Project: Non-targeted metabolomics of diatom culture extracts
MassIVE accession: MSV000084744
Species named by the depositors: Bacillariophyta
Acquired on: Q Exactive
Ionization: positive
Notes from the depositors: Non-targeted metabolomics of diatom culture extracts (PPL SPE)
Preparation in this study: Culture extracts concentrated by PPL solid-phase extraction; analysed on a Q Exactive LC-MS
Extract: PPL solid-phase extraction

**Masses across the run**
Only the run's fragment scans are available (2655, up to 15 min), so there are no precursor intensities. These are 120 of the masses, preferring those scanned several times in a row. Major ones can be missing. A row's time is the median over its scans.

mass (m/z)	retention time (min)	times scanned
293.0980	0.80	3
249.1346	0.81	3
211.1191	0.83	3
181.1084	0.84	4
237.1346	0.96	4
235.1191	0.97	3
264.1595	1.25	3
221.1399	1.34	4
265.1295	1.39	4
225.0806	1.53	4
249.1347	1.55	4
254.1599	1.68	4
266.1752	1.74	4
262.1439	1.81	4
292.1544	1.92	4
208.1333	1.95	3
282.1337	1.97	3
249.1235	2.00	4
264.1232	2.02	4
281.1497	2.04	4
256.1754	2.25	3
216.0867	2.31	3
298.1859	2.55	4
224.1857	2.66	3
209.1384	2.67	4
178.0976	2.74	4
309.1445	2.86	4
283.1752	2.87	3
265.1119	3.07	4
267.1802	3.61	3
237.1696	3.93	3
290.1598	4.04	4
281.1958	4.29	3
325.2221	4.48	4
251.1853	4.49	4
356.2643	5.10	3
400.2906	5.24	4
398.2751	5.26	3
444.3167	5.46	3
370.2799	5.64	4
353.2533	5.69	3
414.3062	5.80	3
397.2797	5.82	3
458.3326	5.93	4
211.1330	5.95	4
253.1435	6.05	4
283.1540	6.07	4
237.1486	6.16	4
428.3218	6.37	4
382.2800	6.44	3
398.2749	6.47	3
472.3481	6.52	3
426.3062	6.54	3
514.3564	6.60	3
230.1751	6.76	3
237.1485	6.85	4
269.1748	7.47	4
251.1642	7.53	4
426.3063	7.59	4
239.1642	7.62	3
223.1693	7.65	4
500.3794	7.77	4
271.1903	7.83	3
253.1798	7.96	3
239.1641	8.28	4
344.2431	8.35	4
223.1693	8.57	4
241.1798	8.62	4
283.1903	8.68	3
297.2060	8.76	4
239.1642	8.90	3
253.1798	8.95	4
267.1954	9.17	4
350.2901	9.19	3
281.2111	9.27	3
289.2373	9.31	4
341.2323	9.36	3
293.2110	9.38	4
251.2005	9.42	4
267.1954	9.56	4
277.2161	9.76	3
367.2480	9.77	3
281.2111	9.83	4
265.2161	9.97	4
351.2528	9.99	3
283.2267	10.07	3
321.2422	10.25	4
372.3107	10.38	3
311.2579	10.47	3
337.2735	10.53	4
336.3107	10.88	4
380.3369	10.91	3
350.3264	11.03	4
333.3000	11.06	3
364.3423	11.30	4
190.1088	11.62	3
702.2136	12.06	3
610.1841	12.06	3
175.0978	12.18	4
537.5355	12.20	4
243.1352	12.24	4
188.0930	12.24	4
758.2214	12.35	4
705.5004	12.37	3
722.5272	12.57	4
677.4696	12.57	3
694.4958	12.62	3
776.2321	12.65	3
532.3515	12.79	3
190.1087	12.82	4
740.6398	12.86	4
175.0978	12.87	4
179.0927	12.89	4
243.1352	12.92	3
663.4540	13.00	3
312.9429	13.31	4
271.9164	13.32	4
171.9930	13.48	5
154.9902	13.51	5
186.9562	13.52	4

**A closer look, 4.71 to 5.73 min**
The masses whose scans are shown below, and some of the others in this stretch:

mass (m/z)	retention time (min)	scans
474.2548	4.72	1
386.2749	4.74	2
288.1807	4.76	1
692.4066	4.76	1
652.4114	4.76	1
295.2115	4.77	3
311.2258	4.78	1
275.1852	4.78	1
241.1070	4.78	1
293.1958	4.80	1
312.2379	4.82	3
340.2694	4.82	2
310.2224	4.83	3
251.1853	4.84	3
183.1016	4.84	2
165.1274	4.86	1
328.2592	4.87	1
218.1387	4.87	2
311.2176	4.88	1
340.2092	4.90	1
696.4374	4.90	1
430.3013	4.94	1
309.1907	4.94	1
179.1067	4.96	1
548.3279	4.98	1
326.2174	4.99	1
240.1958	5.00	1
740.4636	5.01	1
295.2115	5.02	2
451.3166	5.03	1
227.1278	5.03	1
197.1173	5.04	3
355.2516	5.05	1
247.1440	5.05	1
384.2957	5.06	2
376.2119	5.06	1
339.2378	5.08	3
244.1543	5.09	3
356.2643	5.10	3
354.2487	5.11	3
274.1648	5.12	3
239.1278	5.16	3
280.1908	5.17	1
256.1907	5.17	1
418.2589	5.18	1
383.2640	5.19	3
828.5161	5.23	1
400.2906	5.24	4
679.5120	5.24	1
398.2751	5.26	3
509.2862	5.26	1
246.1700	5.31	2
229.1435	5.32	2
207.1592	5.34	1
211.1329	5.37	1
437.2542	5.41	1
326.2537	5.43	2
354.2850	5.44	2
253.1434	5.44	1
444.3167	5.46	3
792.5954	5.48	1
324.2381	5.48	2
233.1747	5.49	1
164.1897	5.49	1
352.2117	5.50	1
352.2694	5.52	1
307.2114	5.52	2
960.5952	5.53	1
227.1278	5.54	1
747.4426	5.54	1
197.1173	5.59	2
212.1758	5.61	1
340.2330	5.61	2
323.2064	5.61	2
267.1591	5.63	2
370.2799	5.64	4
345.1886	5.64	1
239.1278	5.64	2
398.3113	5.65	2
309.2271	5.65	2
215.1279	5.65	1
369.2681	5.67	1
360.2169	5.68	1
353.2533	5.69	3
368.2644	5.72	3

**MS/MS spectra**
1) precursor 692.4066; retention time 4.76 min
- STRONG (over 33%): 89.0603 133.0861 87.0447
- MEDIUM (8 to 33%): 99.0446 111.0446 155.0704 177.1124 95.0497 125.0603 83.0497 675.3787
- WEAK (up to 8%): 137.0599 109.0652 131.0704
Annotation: Ion C30H62NO16+, likely [M+NH4]+ of C30H58O16; structure open.
Peak formulas, by exact mass:
  177.1124 C8H17O4+
  155.0704 C8H11O3+
  137.0599 C8H9O2+
  133.0861 C6H13O3+
  131.0704 C6H11O3+
  125.0603 C7H9O2+
  111.0446 C6H7O2+
  109.0652 C7H9O+
  99.0446 C5H7O2+
  95.0497 C6H7O+
  89.0603 C4H9O2+
  87.0447 C4H7O2+
  83.0497 C5H7O+

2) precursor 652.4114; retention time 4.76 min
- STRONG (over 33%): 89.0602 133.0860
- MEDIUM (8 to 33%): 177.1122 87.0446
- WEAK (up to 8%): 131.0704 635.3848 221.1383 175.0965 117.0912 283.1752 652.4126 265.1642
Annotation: Formula C28H58O15, ion [M+NH4]+. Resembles HO-PEG14-OH (OCCOCCOCCOCCOCCOCCOCCOCCOCCOCCOCCOCCOCCOCCO) but not peak for peak; possibly an isomer.
Peak formulas, by exact mass:
  652.4126 precursor
  635.3848 C28H59O15+ (NH3 lost)
  221.1383 C10H21O5+
  177.1122 C8H17O4+
  175.0965 C8H15O4+
  133.0860 C6H13O3+
  131.0704 C6H11O3+
  117.0912 C6H13O2+
  89.0602 C4H9O2+
  87.0446 C4H7O2+

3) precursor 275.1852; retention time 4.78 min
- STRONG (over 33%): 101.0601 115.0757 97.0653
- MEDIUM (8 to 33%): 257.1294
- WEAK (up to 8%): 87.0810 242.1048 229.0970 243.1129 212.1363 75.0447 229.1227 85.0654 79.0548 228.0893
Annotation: Composition C14H27O5+; not identified further.
Peak formulas, by exact mass:
  115.0757 C6H11O2+
  101.0601 C5H9O2+
  97.0653 C6H9O+
  87.0810 C5H11O+

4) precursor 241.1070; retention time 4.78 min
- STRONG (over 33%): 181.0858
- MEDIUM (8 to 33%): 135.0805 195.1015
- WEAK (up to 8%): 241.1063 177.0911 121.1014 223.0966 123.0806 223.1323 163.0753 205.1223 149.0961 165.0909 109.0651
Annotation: Ion C12H17O5+, likely [M+H]+ of C12H16O5; structure open.
Peak formulas, by exact mass:
  241.1063 precursor
  195.1015 C11H15O3+ (CH2O2 lost)
  181.0858 C10H13O3+ (C2H4O2 lost)
  135.0805 C9H11O+

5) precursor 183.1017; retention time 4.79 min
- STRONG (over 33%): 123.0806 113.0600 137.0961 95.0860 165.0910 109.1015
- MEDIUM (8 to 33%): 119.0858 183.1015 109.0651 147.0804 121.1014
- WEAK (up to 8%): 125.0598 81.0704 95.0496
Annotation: Composition C10H15O3+; not identified further.
Peak formulas, by exact mass:
  183.1015 precursor
  165.0910 C10H13O2+ (H2O lost)
  147.0804 C10H11O+ (2 H2O lost)
  137.0961 C9H13O+ (CH2O2 lost)
  125.0598 C7H9O2+ (C3H6O lost)
  119.0858 C9H11+ (CH2O2 + H2O lost)
  113.0600 C6H9O2+ (C4H6O lost)
  109.1015 C8H13+ (C2H2O3 lost)
  109.0651 C7H9O+ (C3H6O2 lost)
  95.0860 C7H11+ (C3H4O3 lost)
  95.0496 C6H7O+ (C4H8O2 lost)
  81.0704 C6H9+

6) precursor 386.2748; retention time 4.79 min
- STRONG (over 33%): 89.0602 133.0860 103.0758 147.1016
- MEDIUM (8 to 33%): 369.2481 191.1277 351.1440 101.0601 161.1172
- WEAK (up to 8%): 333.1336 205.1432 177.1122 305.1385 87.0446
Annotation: Ion C17H40NO8+, likely [M+NH4]+ of C17H36O8; structure open. Class: Organooxygen compounds.
Peak formulas, by exact mass:
  369.2481 C17H37O8+ (NH3 lost)
  205.1432 C10H21O4+
  191.1277 C9H19O4+
  177.1122 C8H17O4+
  161.1172 C8H17O3+
  147.1016 C7H15O3+
  133.0860 C6H13O3+
  103.0758 C5H11O2+
  101.0601 C5H9O2+
  89.0602 C4H9O2+
  87.0446 C4H7O2+

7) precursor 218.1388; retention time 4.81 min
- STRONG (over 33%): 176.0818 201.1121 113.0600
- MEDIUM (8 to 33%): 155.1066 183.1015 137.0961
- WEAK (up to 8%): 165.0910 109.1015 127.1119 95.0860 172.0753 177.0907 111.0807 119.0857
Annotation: Ion C10H20NO4+, likely [M+NH4]+ of C10H16O4; structure open.
Peak formulas, by exact mass:
  201.1121 C10H17O4+ (NH3 lost)
  183.1015 C10H15O3+ (H2O + NH3 lost)
  165.0910 C10H13O2+ (2 H2O + NH3 lost)
  155.1066 C9H15O2+ (CH5NO2 lost)
  137.0961 C9H13O+
  113.0600 C6H9O2+
  109.1015 C8H13+

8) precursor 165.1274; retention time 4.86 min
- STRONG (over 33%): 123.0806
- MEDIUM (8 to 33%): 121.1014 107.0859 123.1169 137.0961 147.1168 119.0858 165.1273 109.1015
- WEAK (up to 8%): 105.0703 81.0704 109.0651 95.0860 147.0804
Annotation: Composition C11H17O+; not identified further.
Peak formulas, by exact mass:
  165.1273 precursor
  147.1168 C11H15+ (H2O lost)
  137.0961 C9H13O+ (C2H4 lost)
  123.1169 C9H15+ (C2H2O lost)
  119.0858 C9H11+ (C2H6O lost)
  109.1015 C8H13+ (C3H4O lost)
  107.0859 C8H11+ (C3H6O lost)
  105.0703 C8H9+ (C3H8O lost)

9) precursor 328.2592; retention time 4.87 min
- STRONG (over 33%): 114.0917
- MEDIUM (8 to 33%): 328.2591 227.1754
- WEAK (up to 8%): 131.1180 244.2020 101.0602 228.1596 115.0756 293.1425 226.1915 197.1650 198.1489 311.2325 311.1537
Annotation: Ion C17H34N3O3+, likely [M+H]+ of C17H33N3O3; structure open. Class: Fatty Acyls.
Peak formulas, by exact mass:
  328.2591 precursor
  244.2020 C12H26N3O2+ (C5H8O lost)
  228.1596 C12H22NO3+
  227.1754 C12H23N2O2+
  131.1180 C6H15N2O+
  115.0756 C6H11O2+
  114.0917 C6H12NO+
  101.0602 C5H9O2+

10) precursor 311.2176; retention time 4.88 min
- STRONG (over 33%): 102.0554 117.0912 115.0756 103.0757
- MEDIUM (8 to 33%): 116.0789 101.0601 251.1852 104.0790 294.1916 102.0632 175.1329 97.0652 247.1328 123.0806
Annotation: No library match. Formula candidates: C13H31N2O6+, score 0.29. Precursor loses NH3 to 294.1916. Small ions: 117.0912 C6H13O2+, 115.0756 C6H11O2+, 103.0757 C5H11O2+, 102.0554 C4H8NO2+, 101.0601 C5H9O2+, 97.0652 C6H9O+.

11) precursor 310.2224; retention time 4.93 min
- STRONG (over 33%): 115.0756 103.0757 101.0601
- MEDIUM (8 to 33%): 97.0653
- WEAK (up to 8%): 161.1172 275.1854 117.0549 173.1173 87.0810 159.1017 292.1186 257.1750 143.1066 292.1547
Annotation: Ion C14H32NO6+, likely [M+NH4]+ of C14H28O6; structure open.
Peak formulas, by exact mass:
  275.1854 C14H27O5+ (H2O + NH3 lost)
  161.1172 C8H17O3+
  115.0756 C6H11O2+
  103.0757 C5H11O2+
  101.0601 C5H9O2+
  97.0653 C6H9O+

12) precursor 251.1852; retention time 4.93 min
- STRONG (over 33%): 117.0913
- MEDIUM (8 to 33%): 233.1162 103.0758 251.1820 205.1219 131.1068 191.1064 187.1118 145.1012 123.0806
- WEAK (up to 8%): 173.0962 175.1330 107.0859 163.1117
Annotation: Ion C12H27O5+, likely [M+H]+ of C12H26O5; structure open. Class: Organooxygen compounds.
Peak formulas, by exact mass:
  175.1330 C9H19O3+ (C3H8O2 lost)
  163.1117 C11H15O+
  131.1068 C7H15O2+
  117.0913 C6H13O2+
  107.0859 C8H11+
  103.0758 C5H11O2+

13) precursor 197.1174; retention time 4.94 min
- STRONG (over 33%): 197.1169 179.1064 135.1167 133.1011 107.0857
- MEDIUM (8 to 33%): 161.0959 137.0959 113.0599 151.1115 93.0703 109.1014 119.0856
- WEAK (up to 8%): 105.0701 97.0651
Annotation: [M+H]+ of Loliolide (C11H16O3); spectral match. CC12CC(O)CC(C)(C)C1=CC(=O)O2. Compound class: Organoheterocyclic compounds / Benzofurans.
Peak formulas, by exact mass:
  197.1169 precursor
  179.1064 C11H15O2+ (H2O lost)
  161.0959 C11H13O+ (2 H2O lost)
  151.1115 C10H15O+ (CH2O2 lost)
  137.0959 C9H13O+ (C2H4O2 lost)
  135.1167 C10H15+ (CH2O3 lost)
  133.1011 C10H13+ (CH2O2 + H2O lost)
  119.0856 C9H11+ (C2H6O3 lost)
  113.0599 C6H9O2+ (C5H8O lost)
  109.1014 C8H13+ (C3H4O3 lost)
  107.0857 C8H11+ (C3H6O3 lost)
  105.0701 C8H9+ (C3H8O3 lost)
  93.0703 C7H9+

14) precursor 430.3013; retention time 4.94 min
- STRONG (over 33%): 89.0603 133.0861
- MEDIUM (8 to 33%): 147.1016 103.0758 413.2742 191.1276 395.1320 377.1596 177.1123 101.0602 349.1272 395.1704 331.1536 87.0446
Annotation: Ion C19H44NO9+, likely [M+NH4]+ of C19H40O9; structure open. Class: Organooxygen compounds.
Peak formulas, by exact mass:
  413.2742 C19H41O9+ (NH3 lost)
  191.1276 C9H19O4+
  177.1123 C8H17O4+
  147.1016 C7H15O3+
  133.0861 C6H13O3+
  103.0758 C5H11O2+
  101.0602 C5H9O2+
  89.0603 C4H9O2+
  87.0446 C4H7O2+

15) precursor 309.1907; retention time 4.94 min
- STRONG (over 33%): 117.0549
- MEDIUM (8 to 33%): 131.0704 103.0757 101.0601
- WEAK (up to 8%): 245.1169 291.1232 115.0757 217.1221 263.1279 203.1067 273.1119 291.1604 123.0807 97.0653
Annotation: Ion C14H29O7+, likely [M+H]+ of C14H28O7; structure open.
Peak formulas, by exact mass:
  131.0704 C6H11O3+
  117.0549 C5H9O3+
  115.0757 C6H11O2+
  103.0757 C5H11O2+
  101.0601 C5H9O2+
  97.0653 C6H9O+

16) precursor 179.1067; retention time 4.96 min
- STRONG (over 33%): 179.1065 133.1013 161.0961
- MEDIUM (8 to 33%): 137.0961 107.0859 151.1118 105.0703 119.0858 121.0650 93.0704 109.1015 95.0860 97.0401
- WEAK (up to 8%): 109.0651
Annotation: Comes out with scan 13, and the two masses fit one molecule, C11H16O3, as [M+H]+ there and [M+H-H2O]+ here. The ion is then C11H15O2+.
Peak formulas, by exact mass:
  179.1065 precursor
  161.0961 C11H13O+ (H2O lost)
  151.1118 C10H15O+ (CO lost)
  137.0961 C9H13O+ (C2H2O lost)
  133.1013 C10H13+ (CH2O2 lost)
  121.0650 C8H9O+ (C3H6O lost)
  119.0858 C9H11+ (C2H4O2 lost)
  109.1015 C8H13+ (C3H2O2 lost)
  109.0651 C7H9O+ (C4H6O lost)
  107.0859 C8H11+ (C3H4O2 lost)
  105.0703 C8H9+ (C3H6O2 lost)
  95.0860 C7H11+ (C4H4O2 lost)
  93.0704 C7H9+ (C4H6O2 lost)

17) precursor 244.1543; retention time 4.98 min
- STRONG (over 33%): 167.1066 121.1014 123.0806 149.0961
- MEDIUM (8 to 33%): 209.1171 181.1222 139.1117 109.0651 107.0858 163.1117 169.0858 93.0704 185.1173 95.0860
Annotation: Composition C12H22NO4+; not identified further.
Peak formulas, by exact mass:
  209.1171 C12H17O3+ (H2O + NH3 lost)
  185.1173 C10H17O3+ (C2H5NO lost)
  181.1222 C11H17O2+ (CH5NO2 lost)
  169.0858 C9H13O3+ (C3H9NO lost)
  167.1066 C10H15O2+ (C2H7NO2 lost)
  163.1117 C11H15O+
  149.0961 C10H13O+
  139.1117 C9H15O+
  109.0651 C7H9O+
  107.0858 C8H11+
  95.0860 C7H11+
  93.0704 C7H9+

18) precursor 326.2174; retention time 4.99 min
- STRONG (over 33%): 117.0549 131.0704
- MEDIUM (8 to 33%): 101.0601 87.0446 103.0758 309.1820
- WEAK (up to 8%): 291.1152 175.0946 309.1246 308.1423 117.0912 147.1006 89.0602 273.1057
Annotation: Appears at about the same time as scan 15, and together they fit one molecule, C14H28O7, as [M+H]+ there and [M+NH4]+ here. That would make the ion C14H32NO7+.
Peak formulas, by exact mass:
  131.0704 C6H11O3+
  117.0912 C6H13O2+
  117.0549 C5H9O3+
  103.0758 C5H11O2+
  101.0601 C5H9O2+
  89.0602 C4H9O2+
  87.0446 C4H7O2+

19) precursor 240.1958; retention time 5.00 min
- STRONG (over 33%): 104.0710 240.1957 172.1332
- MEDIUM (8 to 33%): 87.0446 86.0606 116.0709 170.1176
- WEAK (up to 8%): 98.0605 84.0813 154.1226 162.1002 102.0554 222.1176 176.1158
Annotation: Ion C14H26NO2+, likely [M+H]+ of C14H25NO2; structure open.
Ranked candidates for C14H25NO2 [M+H]+:
  CC(C)=CCN(CC=C(C)C)CCCC(=O)O (in silico) (11%)
  other (89%)
Peak formulas, by exact mass:
  240.1957 precursor
  172.1332 C9H18NO2+ (C5H8 lost)
  170.1176 C9H16NO2+ (C5H10 lost)
  116.0709 C5H10NO2+
  104.0710 C4H10NO2+
  98.0605 C5H8NO+
  87.0446 C4H7O2+
  86.0606 C4H8NO+
  84.0813 C5H10N+

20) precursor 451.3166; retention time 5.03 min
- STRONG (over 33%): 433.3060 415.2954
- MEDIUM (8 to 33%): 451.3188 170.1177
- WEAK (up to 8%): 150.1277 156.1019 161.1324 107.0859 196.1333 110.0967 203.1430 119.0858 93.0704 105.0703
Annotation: Composition C25H43N2O5+; not identified further.
Peak formulas, by exact mass:
  451.3188 precursor
  433.3060 C25H41N2O4+ (H2O lost)
  415.2954 C25H39N2O3+ (2 H2O lost)
  203.1430 C14H19O+
  196.1333 C11H18NO2+
  170.1177 C9H16NO2+
  161.1324 C12H17+
  156.1019 C8H14NO2+
  150.1277 C10H16N+
  119.0858 C9H11+
  110.0967 C7H12N+
  107.0859 C8H11+
  105.0703 C8H9+
  93.0704 C7H9+

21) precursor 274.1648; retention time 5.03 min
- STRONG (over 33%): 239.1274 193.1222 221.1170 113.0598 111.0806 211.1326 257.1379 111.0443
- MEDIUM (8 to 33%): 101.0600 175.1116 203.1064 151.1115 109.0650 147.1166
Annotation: Ion C13H24NO5+, likely [M+NH4]+ of C13H20O5; structure open.
Ranked candidates for C13H20O5 [M+NH4]+:
  CC1CC(C)(C2OC(=O)C(C)C(O)C2C)OC1=O (37%)
  CC(=O)C1(C)CC2(O)CC(C)(C(C)=O)OC2(C)O1 (8%)
  other (55%)
Peak formulas, by exact mass:
  257.1379 C13H21O5+ (NH3 lost)
  239.1274 C13H19O4+ (H2O + NH3 lost)
  221.1170 C13H17O3+ (2 H2O + NH3 lost)
  211.1326 C12H19O3+ (CH5NO2 lost)
  203.1064 C13H15O2+
  193.1222 C12H17O2+
  175.1116 C12H15O+
  151.1115 C10H15O+
  147.1166 C11H15+
  113.0598 C6H9O2+
  111.0806 C7H11O+
  111.0443 C6H7O2+
  109.0650 C7H9O+
  101.0600 C5H9O2+

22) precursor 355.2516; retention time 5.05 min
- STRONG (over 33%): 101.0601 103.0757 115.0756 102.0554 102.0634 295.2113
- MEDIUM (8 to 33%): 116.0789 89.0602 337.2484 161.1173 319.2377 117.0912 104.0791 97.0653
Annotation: Tentative composition C16H36NO7+. The selected precursor is its M+1 isotope peak.

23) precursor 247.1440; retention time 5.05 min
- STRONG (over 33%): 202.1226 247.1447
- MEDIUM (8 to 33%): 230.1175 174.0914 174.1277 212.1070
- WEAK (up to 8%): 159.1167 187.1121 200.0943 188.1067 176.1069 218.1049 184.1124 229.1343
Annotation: Composition C14H19N2O2+; not identified further.
Peak formulas, by exact mass:
  247.1447 precursor
  230.1175 C14H16NO2+ (NH3 lost)
  212.1070 C14H14NO+ (H2O + NH3 lost)
  202.1226 C13H16NO+ (CH3NO lost)
  187.1121 C13H15O+ (CH4N2O lost)
  174.1277 C12H16N+ (C2H3NO2 lost)
  174.0914 C11H12NO+ (C3H7NO lost)
  159.1167 C12H15+ (C2H4N2O2 lost)

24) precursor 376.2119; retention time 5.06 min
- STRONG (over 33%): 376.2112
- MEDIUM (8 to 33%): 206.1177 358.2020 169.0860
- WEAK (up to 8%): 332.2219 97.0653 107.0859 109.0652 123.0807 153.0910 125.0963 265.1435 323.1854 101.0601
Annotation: Ion C21H30NO5+, likely [M+H]+ of C21H29NO5; structure open.
Ranked candidates for C21H29NO5 [M+H]+:
  CCC1C2C(CCCN3C(C4CCC(=O)O4)CCC23)OC12C=C(C)C(=O)O2 (21%)
  other (79%)
Peak formulas, by exact mass:
  376.2112 precursor
  358.2020 C21H28NO4+ (H2O lost)
  332.2219 C20H30NO3+ (CO2 lost)
  323.1854 C18H27O5+ (C3H3N lost)
  265.1435 C15H21O4+
  206.1177 C12H16NO2+
  169.0860 C9H13O3+
  153.0910 C9H13O2+
  125.0963 C8H13O+
  109.0652 C7H9O+
  107.0859 C8H11+
  101.0601 C5H9O2+
  97.0653 C6H9O+

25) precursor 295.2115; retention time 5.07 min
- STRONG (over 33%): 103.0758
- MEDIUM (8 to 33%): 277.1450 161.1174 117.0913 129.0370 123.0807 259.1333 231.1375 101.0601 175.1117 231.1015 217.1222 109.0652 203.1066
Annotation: Ion C14H31O6+, likely [M+H]+ of C14H30O6; structure open.
Peak formulas, by exact mass:
  161.1174 C8H17O3+
  117.0913 C6H13O2+
  109.0652 C7H9O+
  103.0758 C5H11O2+
  101.0601 C5H9O2+

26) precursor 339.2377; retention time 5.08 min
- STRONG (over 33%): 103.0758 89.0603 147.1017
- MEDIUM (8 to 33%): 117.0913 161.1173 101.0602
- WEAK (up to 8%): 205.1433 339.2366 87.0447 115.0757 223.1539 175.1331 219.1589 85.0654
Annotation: Ion C16H35O7+, likely [M+H]+ of C16H34O7; structure open.
Peak formulas, by exact mass:
  339.2366 precursor
  205.1433 C10H21O4+
  161.1173 C8H17O3+
  147.1017 C7H15O3+
  117.0913 C6H13O2+
  103.0758 C5H11O2+
  101.0602 C5H9O2+
  89.0603 C4H9O2+

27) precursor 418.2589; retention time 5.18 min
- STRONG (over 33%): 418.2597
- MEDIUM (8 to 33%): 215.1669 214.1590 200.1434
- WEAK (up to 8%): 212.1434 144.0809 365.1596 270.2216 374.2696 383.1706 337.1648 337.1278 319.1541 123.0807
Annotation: Ion C24H36NO5+, likely [M+H]+ of C24H35NO5; structure open.
Peak formulas, by exact mass:
  418.2597 precursor
  374.2696 C23H36NO3+ (CO2 lost)
  319.1541 C18H23O5+ (C6H13N lost)
  270.2216 C19H28N+
  215.1669 C15H21N+•
  214.1590 C15H20N+
  212.1434 C15H18N+
  200.1434 C14H18N+
  144.0809 C10H10N+

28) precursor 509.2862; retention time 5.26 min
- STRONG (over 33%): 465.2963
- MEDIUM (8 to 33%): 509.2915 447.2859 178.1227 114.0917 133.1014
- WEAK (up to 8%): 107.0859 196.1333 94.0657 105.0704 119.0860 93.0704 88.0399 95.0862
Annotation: Tentative composition C26H41N2O8+.
Peak formulas, by exact mass:
  509.2915 precursor
  465.2963 C25H41N2O6+ (CO2 lost)
  447.2859 C25H39N2O5+ (CH2O3 lost)
  196.1333 C11H18NO2+
  178.1227 C11H16NO+
  133.1014 C10H13+
  119.0860 C9H11+
  114.0917 C6H12NO+
  107.0859 C8H11+
  105.0704 C8H9+
  95.0862 C7H11+
  94.0657 C6H8N+
  93.0704 C7H9+
  88.0399 C3H6NO2+

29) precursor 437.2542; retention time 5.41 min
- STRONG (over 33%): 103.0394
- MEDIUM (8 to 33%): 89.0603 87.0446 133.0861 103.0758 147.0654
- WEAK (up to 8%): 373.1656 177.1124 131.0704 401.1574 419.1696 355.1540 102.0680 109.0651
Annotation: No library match. Formula candidates: C24H37O7+, score 0.37. Small ions: 147.0654 C6H11O4+, 133.0861 C6H13O3+, 131.0704 C6H11O3+, 103.0758 C5H11O2+, 103.0394 C4H7O3+, 89.0603 C4H9O2+, 87.0446 C4H7O2+. Commonly read as 133.0861 (polyethylene glycol unit), 89.0603 (polyethylene glycol unit), though other structures fit.

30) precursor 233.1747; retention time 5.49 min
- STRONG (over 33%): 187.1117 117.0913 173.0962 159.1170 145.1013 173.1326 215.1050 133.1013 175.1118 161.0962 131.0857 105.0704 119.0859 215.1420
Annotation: Composition C12H25O4+; not identified further. This ion alone may not settle the call.

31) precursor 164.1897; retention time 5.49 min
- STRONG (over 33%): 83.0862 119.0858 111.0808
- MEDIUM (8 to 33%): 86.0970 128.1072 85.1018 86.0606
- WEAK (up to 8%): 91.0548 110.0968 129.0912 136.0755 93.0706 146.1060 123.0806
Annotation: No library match. Formula: undetermined.

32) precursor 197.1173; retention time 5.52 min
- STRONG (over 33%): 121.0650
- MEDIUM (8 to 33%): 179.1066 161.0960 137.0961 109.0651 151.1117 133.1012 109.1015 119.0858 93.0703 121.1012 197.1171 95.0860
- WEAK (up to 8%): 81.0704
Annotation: Composition C11H17O3+; not identified further. A better scan would help confirm this.
Peak formulas, by exact mass:
  197.1171 precursor
  179.1066 C11H15O2+ (H2O lost)
  161.0960 C11H13O+ (2 H2O lost)
  151.1117 C10H15O+ (CH2O2 lost)
  137.0961 C9H13O+ (C2H4O2 lost)
  133.1012 C10H13+ (CH2O2 + H2O lost)
  121.0650 C8H9O+ (C3H8O2 lost)
  119.0858 C9H11+ (C2H6O3 lost)
  109.1015 C8H13+ (C3H4O3 lost)
  109.0651 C7H9O+ (C4H8O2 lost)
  95.0860 C7H11+
  93.0703 C7H9+
  81.0704 C6H9+

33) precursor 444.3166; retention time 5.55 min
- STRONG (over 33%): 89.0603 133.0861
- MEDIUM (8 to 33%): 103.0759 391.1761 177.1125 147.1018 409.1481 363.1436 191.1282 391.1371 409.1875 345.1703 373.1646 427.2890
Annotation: Tentative composition C20H46NO9+. Class: Organooxygen compounds.
Peak formulas, by exact mass:
  191.1282 C9H19O4+
  177.1125 C8H17O4+
  147.1018 C7H15O3+
  133.0861 C6H13O3+
  103.0759 C5H11O2+
  89.0603 C4H9O2+

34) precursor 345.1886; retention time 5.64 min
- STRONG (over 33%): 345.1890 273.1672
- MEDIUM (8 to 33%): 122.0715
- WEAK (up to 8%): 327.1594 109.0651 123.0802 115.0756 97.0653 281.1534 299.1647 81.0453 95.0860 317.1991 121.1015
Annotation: Ion C15H30NaO7+, likely [M+Na]+ of C15H30O7; structure open. This ion alone may not settle the call.
Peak formulas, by exact mass:
  345.1890 precursor
  273.1672 C12H26NaO5+ (C3H4O2 lost)
  115.0756 C6H11O2+
  109.0651 C7H9O+
  97.0653 C6H9O+

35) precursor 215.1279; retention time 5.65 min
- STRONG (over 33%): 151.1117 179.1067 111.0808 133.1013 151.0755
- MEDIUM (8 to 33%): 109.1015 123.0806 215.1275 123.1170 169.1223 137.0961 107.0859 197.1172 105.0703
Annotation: Tentatively the lipid FA 11:2;O2 (C11H18O4, [M+H]+).
Peak formulas, by exact mass:
  215.1275 precursor
  197.1172 C11H17O3+ (H2O lost)
  179.1067 C11H15O2+ (2 H2O lost)
  169.1223 C10H17O2+ (CH2O2 lost)
  151.1117 C10H15O+ (CH2O2 + H2O lost)
  151.0755 C9H11O2+
  137.0961 C9H13O+ (C2H6O3 lost)
  133.1013 C10H13+
  123.1170 C9H15+ (C2H4O4 lost)
  111.0808 C7H11O+
  109.1015 C8H13+
  107.0859 C8H11+
  105.0703 C8H9+

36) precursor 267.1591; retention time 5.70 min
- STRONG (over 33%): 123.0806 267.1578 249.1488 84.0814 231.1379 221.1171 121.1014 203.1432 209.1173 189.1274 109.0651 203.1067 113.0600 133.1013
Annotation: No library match. Formula: undetermined. Precursor loses H2O to 249.1488, 2 H2O to 231.1379, C2H6O to 221.1171, CH2O2 + H2O to 203.1432. Small ions: 133.1013 C10H13+, 113.0600 C6H9O2+, 109.0651 C7H9O+, 84.0814 C5H10N+. Commonly read as 84.0814 (lysine or pipecolate immonium), though other structures fit.

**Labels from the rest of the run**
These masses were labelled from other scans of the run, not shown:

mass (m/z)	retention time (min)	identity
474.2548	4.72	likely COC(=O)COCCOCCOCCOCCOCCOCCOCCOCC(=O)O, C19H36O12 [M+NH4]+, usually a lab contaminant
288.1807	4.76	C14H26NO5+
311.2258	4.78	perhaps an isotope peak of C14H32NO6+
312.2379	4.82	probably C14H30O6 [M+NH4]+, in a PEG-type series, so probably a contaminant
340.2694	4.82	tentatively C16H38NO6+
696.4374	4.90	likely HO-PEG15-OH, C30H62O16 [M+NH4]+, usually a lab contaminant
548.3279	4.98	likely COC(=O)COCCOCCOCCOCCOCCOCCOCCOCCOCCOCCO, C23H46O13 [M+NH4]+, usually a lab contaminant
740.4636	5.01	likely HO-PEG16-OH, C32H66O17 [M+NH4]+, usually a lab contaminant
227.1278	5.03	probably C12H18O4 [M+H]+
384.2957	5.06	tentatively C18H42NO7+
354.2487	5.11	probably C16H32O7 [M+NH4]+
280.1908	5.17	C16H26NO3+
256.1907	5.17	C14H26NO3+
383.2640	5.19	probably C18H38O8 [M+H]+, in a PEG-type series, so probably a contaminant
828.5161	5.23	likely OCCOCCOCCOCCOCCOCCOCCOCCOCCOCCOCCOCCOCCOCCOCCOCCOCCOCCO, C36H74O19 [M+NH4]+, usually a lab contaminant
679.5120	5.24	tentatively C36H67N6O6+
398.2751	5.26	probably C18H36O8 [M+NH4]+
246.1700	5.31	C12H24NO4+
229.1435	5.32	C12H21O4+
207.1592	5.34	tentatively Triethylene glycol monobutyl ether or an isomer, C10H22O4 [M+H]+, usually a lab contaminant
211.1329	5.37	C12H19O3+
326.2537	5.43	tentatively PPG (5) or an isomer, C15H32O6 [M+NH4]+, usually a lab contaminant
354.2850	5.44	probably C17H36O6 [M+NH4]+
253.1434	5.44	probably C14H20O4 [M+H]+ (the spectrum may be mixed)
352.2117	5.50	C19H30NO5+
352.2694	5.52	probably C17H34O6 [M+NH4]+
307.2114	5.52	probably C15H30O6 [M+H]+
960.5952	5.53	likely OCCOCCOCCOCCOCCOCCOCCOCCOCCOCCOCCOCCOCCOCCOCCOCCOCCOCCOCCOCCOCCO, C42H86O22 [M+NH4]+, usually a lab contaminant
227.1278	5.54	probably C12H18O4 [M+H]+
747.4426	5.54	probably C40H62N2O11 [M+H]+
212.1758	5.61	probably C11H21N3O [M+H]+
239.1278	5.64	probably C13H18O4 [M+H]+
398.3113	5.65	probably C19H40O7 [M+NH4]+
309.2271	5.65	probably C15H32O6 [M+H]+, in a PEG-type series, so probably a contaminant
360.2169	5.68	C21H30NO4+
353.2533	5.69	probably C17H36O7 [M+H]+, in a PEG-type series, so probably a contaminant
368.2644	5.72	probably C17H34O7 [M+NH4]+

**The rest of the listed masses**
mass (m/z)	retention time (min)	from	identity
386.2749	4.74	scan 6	probably C17H36O8 [M+NH4]+, in a PEG-type series, so probably a contaminant
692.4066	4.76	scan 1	probably C30H58O16 [M+NH4]+, in a PEG-type series, so probably a contaminant
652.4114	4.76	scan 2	tentatively HO-PEG14-OH or an isomer, C28H58O15 [M+NH4]+, usually a lab contaminant
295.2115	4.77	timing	probably [M+H]+ of the molecule that gives 312.2379 (C14H30O6), in a PEG-type series, so probably a contaminant
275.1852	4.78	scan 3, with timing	probably [M+H-H2O]+ of the molecule that gives 310.2224 (C14H28O6)
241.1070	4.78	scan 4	probably C12H16O5 [M+H]+
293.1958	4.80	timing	probably [M+H]+ of the molecule that gives 310.2224 (C14H28O6)
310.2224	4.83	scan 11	probably C14H28O6 [M+NH4]+
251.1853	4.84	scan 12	probably C12H26O5 [M+H]+, in a PEG-type series, so probably a contaminant
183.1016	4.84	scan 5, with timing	probably [M+H-H2O]+ of the molecule that gives 218.1387 (C10H16O4)
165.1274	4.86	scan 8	C11H17O+
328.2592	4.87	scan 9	probably C17H33N3O3 [M+H]+
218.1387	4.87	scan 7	probably C10H16O4 [M+NH4]+
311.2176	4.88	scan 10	unlabelled
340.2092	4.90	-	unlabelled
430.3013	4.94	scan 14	probably C19H40O9 [M+NH4]+, in a PEG-type series, so probably a contaminant
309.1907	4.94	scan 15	probably C14H28O7 [M+H]+
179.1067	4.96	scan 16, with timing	probably [M+H-H2O]+ of the molecule that gives 197.1173 (putatively Loliolide)
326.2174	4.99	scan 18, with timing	probably [M+NH4]+ of the molecule that gives 309.1907 (C14H28O7)
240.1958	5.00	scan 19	probably C14H25NO2 [M+H]+
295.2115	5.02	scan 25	probably C14H30O6 [M+H]+, in a PEG-type series, so probably a contaminant
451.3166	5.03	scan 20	C25H43N2O5+
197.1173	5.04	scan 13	putatively Loliolide, C11H16O3 [M+H]+
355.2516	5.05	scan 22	perhaps an isotope peak of C16H36NO7+
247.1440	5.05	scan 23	C14H19N2O2+
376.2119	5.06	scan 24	probably C21H29NO5 [M+H]+
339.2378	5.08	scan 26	probably C16H34O7 [M+H]+, in a PEG-type series, so probably a contaminant
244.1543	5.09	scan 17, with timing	probably [M+NH4]+ of the molecule that gives 227.1278 (C12H18O4)
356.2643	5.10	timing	probably [M+NH4]+ of the molecule that gives 339.2378 (C16H34O7), in a PEG-type series, so probably a contaminant
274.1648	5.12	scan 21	probably C13H20O5 [M+NH4]+
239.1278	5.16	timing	probably [M+H-H2O]+ of the molecule that gives 274.1648 (C13H20O5)
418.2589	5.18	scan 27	probably C24H35NO5 [M+H]+
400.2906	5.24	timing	probably [M+NH4]+ of the molecule that gives 383.2640 (C18H38O8), in a PEG-type series, so probably a contaminant
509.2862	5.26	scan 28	tentatively C26H41N2O8+
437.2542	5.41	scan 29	unlabelled
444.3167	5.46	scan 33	tentatively C20H46NO9+, in a PEG-type series, so probably a contaminant
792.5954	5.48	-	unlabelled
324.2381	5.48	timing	probably [M+NH4]+ of the molecule that gives 307.2114 (C15H30O6)
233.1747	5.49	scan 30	probably C12H25O4+
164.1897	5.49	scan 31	unlabelled
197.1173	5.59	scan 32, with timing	probably [M+H-H2O]+ of the molecule that gives 215.1279 (tentatively FA 11:2;O2)
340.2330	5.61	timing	probably [M+NH4]+ of the molecule that gives 345.1886 (C15H30O7)
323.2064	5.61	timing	probably [M+H]+ of the molecule that gives 345.1886 (C15H30O7)
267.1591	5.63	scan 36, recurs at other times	unlabelled (perhaps background, or a peak's tail)
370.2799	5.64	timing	probably [M+NH4]+ of the molecule that gives 353.2533 (C17H36O7), in a PEG-type series, so probably a contaminant
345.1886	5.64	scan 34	probably C15H30O7 [M+Na]+
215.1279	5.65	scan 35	tentatively FA 11:2;O2, C11H18O4 [M+H]+
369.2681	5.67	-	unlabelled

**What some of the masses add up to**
- At 4.82 min, 2 masses probably come from one molecule, C14H30O6, in a PEG-type series, so probably a contaminant: 312.2379 [M+NH4]+ and 295.2115 [M+H]+.
- At 4.83 min, 3 masses probably come from one molecule, C14H28O6: 310.2224 [M+NH4]+, 293.1958 [M+H]+ and 275.1852 [M+H-H2O]+.
- At 4.87 min, 2 masses probably come from one molecule, C10H16O4: 218.1387 [M+NH4]+ and 183.1016 [M+H-H2O]+.
- At 4.94 min, 2 masses probably come from one molecule, C14H28O7: 309.1907 [M+H]+ and 326.2174 [M+NH4]+.
- At 5.03 min, 2 masses probably come from one molecule, C12H18O4: 227.1278 [M+H]+ and 244.1543 [M+NH4]+.
- At 5.04 min, 2 masses probably come from one molecule, putatively Loliolide (C11H16O3): 197.1173 [M+H]+ and 179.1067 [M+H-H2O]+.
- At 5.08 min, 2 masses probably come from one molecule, C16H34O7, in a PEG-type series, so probably a contaminant: 339.2378 [M+H]+ and 356.2643 [M+NH4]+.
- At 5.12 min, 2 masses probably come from one molecule, C13H20O5: 274.1648 [M+NH4]+ and 239.1278 [M+H-H2O]+.
- At 5.19 min, 2 masses probably come from one molecule, C18H38O8, in a PEG-type series, so probably a contaminant: 383.2640 [M+H]+ and 400.2906 [M+NH4]+.
- At 5.52 min, 2 masses probably come from one molecule, C15H30O6: 307.2114 [M+H]+ and 324.2381 [M+NH4]+.
- At 5.64 min, 3 masses probably come from one molecule, C15H30O7: 345.1886 [M+Na]+, 323.2064 [M+H]+ and 340.2330 [M+NH4]+.
- At 5.65 min, 2 masses probably come from one molecule, tentatively FA 11:2;O2 (C11H18O4): 215.1279 [M+H]+ and 197.1173 [M+H-H2O]+.
- At 5.69 min, 2 masses probably come from one molecule, C17H36O7, in a PEG-type series, so probably a contaminant: 353.2533 [M+H]+ and 370.2799 [M+NH4]+.